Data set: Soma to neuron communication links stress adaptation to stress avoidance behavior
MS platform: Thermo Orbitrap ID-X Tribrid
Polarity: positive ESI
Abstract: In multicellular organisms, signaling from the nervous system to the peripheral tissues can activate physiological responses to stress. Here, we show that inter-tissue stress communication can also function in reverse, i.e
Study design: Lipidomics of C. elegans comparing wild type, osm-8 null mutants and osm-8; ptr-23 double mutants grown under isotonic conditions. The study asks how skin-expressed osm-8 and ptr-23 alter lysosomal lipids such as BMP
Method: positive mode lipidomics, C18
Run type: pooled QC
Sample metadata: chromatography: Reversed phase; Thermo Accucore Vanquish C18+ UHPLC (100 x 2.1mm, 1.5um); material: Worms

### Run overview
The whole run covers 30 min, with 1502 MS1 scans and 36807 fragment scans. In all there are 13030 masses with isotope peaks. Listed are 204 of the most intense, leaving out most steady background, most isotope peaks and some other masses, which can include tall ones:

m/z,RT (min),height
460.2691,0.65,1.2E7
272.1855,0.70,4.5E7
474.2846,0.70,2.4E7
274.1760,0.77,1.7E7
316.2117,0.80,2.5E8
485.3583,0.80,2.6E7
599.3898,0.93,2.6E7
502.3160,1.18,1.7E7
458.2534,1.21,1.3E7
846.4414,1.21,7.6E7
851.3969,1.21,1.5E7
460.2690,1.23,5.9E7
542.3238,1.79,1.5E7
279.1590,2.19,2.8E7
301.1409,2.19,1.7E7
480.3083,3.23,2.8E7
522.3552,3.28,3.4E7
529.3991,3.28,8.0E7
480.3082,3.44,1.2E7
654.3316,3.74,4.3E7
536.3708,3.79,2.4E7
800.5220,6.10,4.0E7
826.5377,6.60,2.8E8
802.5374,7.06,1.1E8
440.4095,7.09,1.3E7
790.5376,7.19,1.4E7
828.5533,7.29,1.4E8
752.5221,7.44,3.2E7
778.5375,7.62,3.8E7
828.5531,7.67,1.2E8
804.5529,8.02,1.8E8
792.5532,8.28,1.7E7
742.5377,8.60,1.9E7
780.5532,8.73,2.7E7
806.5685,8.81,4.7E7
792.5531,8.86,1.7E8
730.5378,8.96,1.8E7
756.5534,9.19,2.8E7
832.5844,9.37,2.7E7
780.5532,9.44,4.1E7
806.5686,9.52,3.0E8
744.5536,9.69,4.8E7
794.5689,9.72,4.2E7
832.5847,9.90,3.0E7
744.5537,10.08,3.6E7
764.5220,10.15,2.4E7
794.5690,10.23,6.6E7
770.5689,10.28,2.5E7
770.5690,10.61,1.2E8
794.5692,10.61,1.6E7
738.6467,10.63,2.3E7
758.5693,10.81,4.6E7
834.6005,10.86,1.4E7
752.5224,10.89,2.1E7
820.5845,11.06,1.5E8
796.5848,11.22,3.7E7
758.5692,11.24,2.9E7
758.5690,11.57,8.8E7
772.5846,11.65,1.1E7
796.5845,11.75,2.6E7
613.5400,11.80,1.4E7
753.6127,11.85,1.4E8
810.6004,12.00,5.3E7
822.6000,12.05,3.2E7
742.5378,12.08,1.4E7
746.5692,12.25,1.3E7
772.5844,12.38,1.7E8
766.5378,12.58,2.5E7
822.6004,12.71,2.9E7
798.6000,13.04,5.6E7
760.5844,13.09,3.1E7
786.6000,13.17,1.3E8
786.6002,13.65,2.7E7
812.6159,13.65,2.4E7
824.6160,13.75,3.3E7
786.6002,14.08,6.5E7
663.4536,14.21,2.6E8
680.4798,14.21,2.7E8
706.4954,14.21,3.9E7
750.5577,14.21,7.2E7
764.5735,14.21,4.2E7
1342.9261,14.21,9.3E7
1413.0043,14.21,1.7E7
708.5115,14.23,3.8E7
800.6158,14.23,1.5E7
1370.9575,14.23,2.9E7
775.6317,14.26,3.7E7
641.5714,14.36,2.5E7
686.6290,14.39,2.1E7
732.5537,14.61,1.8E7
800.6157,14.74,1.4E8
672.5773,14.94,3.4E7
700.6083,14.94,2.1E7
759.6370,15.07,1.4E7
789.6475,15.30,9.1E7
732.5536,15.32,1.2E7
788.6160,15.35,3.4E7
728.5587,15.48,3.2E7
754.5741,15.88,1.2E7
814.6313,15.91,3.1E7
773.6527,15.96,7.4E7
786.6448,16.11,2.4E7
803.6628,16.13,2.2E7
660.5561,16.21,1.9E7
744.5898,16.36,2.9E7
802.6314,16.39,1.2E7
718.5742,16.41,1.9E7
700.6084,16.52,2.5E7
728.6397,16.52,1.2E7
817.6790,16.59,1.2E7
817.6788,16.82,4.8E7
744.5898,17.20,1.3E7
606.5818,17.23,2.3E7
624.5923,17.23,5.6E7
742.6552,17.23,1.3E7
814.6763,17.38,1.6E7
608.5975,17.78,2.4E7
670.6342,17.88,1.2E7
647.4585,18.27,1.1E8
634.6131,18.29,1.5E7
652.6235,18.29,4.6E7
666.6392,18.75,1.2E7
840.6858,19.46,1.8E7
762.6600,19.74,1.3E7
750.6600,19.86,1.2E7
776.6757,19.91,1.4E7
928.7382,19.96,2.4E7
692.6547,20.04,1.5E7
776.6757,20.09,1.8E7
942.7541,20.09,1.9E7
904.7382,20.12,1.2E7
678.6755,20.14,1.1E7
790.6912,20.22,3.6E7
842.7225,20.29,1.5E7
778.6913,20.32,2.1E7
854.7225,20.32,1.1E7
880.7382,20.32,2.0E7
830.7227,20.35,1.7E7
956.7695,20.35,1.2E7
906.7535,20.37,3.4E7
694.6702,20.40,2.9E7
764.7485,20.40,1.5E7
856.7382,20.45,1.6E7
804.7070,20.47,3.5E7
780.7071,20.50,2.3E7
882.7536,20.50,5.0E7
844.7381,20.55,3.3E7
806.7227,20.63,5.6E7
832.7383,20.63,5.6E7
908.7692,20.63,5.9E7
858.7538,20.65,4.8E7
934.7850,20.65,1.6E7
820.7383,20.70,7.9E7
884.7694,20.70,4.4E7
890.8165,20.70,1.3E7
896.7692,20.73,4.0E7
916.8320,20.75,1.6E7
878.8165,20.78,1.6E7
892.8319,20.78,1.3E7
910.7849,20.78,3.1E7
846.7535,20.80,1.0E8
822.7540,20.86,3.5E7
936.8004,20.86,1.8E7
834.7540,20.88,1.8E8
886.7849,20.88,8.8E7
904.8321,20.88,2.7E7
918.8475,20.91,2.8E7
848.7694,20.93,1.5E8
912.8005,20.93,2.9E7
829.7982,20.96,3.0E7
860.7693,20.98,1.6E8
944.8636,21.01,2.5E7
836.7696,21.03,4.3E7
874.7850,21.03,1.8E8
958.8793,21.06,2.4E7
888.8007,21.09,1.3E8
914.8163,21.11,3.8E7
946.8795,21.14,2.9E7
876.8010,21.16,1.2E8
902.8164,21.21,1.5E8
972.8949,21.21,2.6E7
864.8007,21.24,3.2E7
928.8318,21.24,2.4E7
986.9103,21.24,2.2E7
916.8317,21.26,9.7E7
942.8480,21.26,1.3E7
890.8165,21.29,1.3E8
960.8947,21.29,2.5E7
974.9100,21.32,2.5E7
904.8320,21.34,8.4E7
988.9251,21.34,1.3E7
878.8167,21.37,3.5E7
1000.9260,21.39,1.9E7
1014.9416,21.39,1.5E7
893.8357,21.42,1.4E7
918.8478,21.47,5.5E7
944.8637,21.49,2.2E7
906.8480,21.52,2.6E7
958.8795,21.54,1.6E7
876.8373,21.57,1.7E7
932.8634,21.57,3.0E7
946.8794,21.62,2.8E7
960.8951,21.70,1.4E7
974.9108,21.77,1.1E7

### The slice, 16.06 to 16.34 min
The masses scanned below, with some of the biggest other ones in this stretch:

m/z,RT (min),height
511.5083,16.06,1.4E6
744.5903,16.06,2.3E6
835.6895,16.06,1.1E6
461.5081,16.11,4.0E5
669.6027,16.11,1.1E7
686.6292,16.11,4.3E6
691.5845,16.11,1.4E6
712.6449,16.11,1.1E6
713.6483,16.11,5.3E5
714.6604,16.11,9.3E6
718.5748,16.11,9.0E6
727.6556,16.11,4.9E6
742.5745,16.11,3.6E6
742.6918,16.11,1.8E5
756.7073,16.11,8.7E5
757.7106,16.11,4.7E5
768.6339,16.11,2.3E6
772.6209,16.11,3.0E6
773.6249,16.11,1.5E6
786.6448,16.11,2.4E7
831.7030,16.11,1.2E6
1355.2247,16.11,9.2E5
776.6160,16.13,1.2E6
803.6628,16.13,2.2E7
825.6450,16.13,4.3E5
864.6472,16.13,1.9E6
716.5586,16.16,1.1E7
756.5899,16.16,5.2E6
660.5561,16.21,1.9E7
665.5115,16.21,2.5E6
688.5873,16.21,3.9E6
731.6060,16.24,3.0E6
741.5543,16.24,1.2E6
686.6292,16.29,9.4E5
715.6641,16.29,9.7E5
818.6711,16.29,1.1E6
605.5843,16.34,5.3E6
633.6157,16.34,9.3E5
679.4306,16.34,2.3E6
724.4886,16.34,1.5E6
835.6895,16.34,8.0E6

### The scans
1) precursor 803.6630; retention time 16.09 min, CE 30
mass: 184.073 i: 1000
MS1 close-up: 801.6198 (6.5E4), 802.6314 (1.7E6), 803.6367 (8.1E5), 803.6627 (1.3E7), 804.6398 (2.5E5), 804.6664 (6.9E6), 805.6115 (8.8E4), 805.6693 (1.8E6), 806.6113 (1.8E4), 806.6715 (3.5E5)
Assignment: Ion formula probably C45H92N2O7P+. (p = 0.72).
Annotated peaks:
184.073 C5H15NO4P+

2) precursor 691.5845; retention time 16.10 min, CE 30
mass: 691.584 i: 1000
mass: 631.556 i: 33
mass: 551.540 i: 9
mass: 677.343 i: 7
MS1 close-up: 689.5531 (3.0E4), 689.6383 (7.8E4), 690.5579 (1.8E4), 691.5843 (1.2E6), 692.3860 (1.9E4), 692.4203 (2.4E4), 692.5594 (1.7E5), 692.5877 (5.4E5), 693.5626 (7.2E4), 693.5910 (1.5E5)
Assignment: Ion formula probably C41H80NaO6+. Another ion of the same compound would help confirm this.

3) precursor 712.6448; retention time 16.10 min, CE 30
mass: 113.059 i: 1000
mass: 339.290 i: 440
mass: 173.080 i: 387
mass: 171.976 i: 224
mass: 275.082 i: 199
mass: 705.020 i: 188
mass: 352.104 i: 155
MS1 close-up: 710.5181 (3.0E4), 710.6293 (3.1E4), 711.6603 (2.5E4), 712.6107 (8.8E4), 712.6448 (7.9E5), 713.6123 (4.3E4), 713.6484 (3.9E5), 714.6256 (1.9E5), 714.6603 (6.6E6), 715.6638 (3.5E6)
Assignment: Ion formula probably C43H86NO6+.
Annotated peaks:
113.059 C6H9O2+
173.080 C8H13O4+

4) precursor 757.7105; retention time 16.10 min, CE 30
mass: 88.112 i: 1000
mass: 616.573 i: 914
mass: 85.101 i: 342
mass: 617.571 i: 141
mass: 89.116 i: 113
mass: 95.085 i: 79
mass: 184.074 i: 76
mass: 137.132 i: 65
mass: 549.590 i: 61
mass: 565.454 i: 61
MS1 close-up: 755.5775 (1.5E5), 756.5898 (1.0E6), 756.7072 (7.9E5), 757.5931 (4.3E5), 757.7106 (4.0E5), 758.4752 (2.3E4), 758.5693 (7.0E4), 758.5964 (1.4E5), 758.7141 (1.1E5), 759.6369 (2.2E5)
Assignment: Fragments with one fitting formula: 137.132 C10H17+, 95.085 C7H11+, 88.112 C5H14N+, 85.101 C6H13+. Formula: undetermined. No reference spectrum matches. The spectrum may be mixed.

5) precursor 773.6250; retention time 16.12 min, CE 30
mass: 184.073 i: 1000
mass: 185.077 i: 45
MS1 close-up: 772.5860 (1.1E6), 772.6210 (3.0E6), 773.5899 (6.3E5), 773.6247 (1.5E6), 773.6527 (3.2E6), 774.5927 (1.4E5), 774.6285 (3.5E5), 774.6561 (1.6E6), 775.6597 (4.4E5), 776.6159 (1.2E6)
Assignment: Lipid PC O-36:2 (C44H86NO7P, [M+H]+); chains and positions are not fixed. What was isolated is the M+1 isotope of that ion. (p = 0.92) The spectrum may be mixed.

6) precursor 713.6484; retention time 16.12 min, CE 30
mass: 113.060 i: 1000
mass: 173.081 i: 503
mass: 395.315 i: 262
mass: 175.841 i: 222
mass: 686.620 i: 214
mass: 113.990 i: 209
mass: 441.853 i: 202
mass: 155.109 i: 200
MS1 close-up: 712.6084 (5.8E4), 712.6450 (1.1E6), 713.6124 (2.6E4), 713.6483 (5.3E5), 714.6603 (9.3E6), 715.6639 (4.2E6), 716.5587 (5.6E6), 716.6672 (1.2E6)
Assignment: Ion formula probably C43H86NO6+.

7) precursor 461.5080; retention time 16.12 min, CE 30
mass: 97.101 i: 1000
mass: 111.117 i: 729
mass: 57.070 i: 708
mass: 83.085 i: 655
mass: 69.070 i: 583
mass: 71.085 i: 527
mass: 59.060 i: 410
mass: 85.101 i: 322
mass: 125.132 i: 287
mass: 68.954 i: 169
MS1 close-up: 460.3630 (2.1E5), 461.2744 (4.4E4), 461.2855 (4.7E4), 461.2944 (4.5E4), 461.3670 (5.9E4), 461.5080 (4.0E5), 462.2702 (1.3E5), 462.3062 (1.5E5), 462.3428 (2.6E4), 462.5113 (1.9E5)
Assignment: Ranked ion formulas (unconfirmed): C33H65+, score 0.91. Under C33H65+: fragment formulas: 125.132 C9H17+, 111.117 C8H15+, 97.101 C7H13+, 85.101 C6H13+, 83.085 C6H11+, 71.085 C5H11+, 69.070 C5H9+, 57.070 C4H9+. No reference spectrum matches. The spectrum may be mixed.

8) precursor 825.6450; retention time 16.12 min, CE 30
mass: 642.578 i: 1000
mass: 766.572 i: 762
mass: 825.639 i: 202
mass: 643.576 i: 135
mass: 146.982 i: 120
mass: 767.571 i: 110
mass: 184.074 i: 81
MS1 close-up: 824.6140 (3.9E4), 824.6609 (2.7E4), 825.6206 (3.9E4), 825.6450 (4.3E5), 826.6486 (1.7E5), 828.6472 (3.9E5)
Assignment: Lipid SM 40:1;O3 (C45H91N2O7P, [M+Na]+); chains and positions are not fixed. (p = 0.97).
Annotated peaks:
146.982 C2H5NaO4P+
642.578 C40H77NNaO3+
766.572 C42H82NNaO7P+ (loss of C3H9N)
825.639 C45H91N2NaO7P+ precursor

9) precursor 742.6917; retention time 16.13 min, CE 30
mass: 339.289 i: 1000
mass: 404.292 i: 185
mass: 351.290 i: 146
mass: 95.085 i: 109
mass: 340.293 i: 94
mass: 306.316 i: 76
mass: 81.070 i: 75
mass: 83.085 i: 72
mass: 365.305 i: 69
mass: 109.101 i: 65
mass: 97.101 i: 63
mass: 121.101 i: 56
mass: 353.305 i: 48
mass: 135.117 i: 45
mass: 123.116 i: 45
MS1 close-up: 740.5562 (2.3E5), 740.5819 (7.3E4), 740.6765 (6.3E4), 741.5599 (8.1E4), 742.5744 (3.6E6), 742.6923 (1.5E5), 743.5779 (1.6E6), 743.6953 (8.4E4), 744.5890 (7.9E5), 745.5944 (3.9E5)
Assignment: Ranked ion formulas (unconfirmed): C45H92NO6+, score 0.85. The first would be C45H88O6 as [M+NH4]+. Under C45H92NO6+: assigned product ions: 365.305 C23H41O3+, 353.305 C22H41O3+, 351.290 C22H39O3+, 339.289 C21H39O3+, 306.316 C21H40N+, 135.117 C10H15+, 123.116 C9H15+, 121.101 C9H13+, 109.101 C8H13+, 97.101 C7H13+, 95.085 C7H11+, 83.085 C6H11+, 81.070 C6H9+. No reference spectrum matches. The spectrum may be mixed.

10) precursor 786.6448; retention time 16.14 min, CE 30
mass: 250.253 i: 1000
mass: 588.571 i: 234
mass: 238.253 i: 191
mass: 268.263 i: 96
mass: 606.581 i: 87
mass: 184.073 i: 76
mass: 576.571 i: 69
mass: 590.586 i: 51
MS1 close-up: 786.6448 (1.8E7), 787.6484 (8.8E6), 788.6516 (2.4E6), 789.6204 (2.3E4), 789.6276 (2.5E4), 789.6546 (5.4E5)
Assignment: Lipid HexCer 39:1;O3 (C45H87NO9, [M+H]+); chains and positions are not fixed. (p = 0.96).
Annotated peaks:
238.253 C16H32N+
250.253 C17H32N+
268.263 C17H34NO+
576.571 C38H74NO2+
588.571 C39H74NO2+
590.586 C39H76NO2+
606.581 C39H76NO3+

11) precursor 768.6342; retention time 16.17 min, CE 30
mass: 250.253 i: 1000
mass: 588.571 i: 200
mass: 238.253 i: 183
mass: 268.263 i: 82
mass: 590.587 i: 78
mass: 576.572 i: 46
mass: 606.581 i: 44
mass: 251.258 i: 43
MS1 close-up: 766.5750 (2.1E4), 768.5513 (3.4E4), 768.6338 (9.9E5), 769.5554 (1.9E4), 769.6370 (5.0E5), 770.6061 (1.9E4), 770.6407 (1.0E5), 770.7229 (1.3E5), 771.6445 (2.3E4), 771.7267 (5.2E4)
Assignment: Comes out with scan 10, and the two masses fit one molecule, C45H87NO9, as [M+H]+ there and [M+H-H2O]+ here. So this ion is probably C45H86NO8+.
Annotated peaks:
238.253 C16H32N+
250.253 C17H32N+
268.263 C17H34NO+
576.572 C38H74NO2+
588.571 C39H74NO2+
590.587 C39H76NO2+
606.581 C39H76NO3+

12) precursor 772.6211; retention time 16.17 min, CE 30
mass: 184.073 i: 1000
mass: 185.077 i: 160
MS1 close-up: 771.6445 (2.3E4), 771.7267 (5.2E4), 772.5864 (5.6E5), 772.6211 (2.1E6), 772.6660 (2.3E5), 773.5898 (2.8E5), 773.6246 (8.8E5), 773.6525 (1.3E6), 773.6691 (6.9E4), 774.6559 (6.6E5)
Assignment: [M+H]+ of PC O-36:2, C44H86NO7P (rule-based lipid annotation).
Annotated peaks:
184.073 C5H15NO4P+

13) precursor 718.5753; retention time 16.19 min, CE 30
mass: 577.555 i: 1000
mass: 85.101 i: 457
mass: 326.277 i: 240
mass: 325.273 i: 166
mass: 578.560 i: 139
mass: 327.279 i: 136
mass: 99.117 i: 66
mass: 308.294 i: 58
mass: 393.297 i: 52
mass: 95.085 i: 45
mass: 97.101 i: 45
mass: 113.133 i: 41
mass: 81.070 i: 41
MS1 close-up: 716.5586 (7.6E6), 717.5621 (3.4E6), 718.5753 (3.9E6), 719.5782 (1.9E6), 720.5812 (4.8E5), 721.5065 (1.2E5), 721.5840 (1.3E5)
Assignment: The ion is C40H81NO7P+. (p = 0.99). Likely class: Glycerophospholipids.
Annotated peaks:
81.070 C6H9+
85.101 C6H13+
95.085 C7H11+
97.101 C7H13+
99.117 C7H15+
113.133 C8H17+
308.294 C20H38NO+
325.273 C20H37O3+
577.555 C38H73O3+

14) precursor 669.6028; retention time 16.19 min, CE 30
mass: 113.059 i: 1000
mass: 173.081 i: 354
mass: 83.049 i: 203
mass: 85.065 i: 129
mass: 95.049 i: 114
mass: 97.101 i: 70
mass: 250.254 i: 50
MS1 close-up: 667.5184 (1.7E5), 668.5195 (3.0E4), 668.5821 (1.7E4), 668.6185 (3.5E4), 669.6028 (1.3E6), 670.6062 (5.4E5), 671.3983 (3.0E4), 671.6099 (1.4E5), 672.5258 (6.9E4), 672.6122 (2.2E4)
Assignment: Comes out with scan 2, and together they fit one molecule, C41H80O6, as [M+Na]+ there and [M+H]+ here. So this ion is probably C41H81O6+.
Annotated peaks:
83.049 C5H7O+
85.065 C5H9O+
95.049 C6H7O+
97.101 C7H13+
113.059 C6H9O2+
173.081 C8H13O4+

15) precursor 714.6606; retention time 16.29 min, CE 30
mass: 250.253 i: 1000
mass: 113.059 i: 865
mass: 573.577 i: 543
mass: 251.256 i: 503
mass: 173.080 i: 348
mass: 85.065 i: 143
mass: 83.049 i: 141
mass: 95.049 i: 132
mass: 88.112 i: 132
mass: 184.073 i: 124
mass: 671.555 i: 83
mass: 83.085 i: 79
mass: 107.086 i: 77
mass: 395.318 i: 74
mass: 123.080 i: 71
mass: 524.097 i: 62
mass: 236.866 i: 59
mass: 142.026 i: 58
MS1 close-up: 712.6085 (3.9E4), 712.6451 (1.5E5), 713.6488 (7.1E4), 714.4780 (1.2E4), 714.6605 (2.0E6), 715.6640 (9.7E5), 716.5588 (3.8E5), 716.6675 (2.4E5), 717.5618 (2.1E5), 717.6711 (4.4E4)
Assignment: Fragments with one fitting formula: 173.080 C8H13O4+, 123.080 C8H11O+, 113.059 C6H9O2+, 107.086 C8H11+, 95.049 C6H7O+, 88.112 C5H14N+, 85.065 C5H9O+, 83.085 C6H11+, 83.049 C5H7O+. Formula: undetermined. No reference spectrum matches.

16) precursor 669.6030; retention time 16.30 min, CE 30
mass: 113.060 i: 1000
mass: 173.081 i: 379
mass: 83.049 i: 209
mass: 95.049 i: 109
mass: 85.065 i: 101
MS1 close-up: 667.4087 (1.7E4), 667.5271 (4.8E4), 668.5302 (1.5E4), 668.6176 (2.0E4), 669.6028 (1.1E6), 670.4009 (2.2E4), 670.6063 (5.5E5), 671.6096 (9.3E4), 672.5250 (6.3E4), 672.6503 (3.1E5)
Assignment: Elutes with scan 2, and together they fit one molecule, C41H80O6, as [M+Na]+ there and [M+H]+ here. The ion is then C41H81O6+.
Annotated peaks:
83.049 C5H7O+
85.065 C5H9O+
95.049 C6H7O+
113.060 C6H9O2+
173.081 C8H13O4+

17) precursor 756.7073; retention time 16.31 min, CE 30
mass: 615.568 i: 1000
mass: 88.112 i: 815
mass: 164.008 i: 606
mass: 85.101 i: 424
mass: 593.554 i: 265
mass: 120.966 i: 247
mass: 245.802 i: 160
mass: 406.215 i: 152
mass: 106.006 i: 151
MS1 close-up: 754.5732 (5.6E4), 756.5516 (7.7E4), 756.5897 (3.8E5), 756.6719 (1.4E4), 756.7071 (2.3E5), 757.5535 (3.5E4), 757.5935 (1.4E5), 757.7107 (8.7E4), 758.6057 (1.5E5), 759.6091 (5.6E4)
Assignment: Fragments with one fitting formula: 88.112 C5H14N+, 85.101 C6H13+. Formula: undetermined. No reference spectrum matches. The spectrum may be mixed.

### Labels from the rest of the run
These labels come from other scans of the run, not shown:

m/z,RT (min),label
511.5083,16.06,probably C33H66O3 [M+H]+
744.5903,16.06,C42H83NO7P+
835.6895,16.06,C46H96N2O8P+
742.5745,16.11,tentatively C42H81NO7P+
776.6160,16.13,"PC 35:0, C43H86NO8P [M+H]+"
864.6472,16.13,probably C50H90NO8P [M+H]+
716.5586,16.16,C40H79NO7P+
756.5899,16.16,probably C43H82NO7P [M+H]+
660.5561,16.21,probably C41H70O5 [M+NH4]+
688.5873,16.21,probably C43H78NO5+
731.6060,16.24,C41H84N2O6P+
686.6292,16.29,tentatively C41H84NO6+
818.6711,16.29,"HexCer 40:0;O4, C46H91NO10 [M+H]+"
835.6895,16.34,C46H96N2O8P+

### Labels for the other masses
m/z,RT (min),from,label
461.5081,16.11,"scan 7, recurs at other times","unknown (perhaps background, or a peak's tail)"
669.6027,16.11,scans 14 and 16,probably C41H80O6 [M+H]+
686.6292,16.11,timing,probably [M+NH4]+ of the molecule that gives 669.6027 (C41H80O6)
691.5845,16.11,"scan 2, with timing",probably [M+Na]+ of the molecule that gives 669.6027 (C41H80O6)
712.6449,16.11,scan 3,tentatively C43H86NO6+
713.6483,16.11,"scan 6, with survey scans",probably an isotope peak of 712.6449
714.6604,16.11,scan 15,unknown
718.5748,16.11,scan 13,C40H81NO7P+
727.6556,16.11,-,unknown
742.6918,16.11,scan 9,unknown
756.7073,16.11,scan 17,unknown
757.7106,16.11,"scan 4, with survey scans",probably an isotope peak of 756.7073
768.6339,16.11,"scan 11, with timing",probably [M+H-H2O]+ of the molecule that gives 786.6448 (HexCer 39:1;O3)
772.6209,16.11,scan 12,"PC O-36:2, C44H86NO7P [M+H]+"
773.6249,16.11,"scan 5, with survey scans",probably an isotope peak of 772.6209
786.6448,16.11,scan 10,"HexCer 39:1;O3, C45H87NO9 [M+H]+"
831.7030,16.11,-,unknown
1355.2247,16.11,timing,probably [2M+NH4]+ of the molecule that gives 669.6027 (C41H80O6)
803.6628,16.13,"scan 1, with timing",probably [M+H]+ of the molecule that gives 825.6450 (SM 40:1;O3)
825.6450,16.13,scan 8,"SM 40:1;O3, C45H91N2O7P [M+Na]+"
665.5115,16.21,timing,probably [M+Na]+ of the molecule that gives 660.5561 (C41H70O5)
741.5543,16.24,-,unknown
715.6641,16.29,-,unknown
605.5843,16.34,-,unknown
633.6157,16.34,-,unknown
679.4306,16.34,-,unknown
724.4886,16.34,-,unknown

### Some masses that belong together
- At 16.11 min, 2 masses probably come from one molecule, HexCer 39:1;O3 (C45H87NO9): 786.6448 [M+H]+ and 768.6339 [M+H-H2O]+.
- At 16.11 min, 4 masses probably come from one molecule, C41H80O6: 669.6027 [M+H]+, 691.5845 [M+Na]+, 686.6292 [M+NH4]+ and 1355.2247 [2M+NH4]+.
- At 16.13 min, 2 masses probably come from one molecule, SM 40:1;O3 (C45H91N2O7P): 825.6450 [M+Na]+ and 803.6628 [M+H]+.
- At 16.21 min, 2 masses probably come from one molecule, C41H70O5: 660.5561 [M+NH4]+ and 665.5115 [M+Na]+.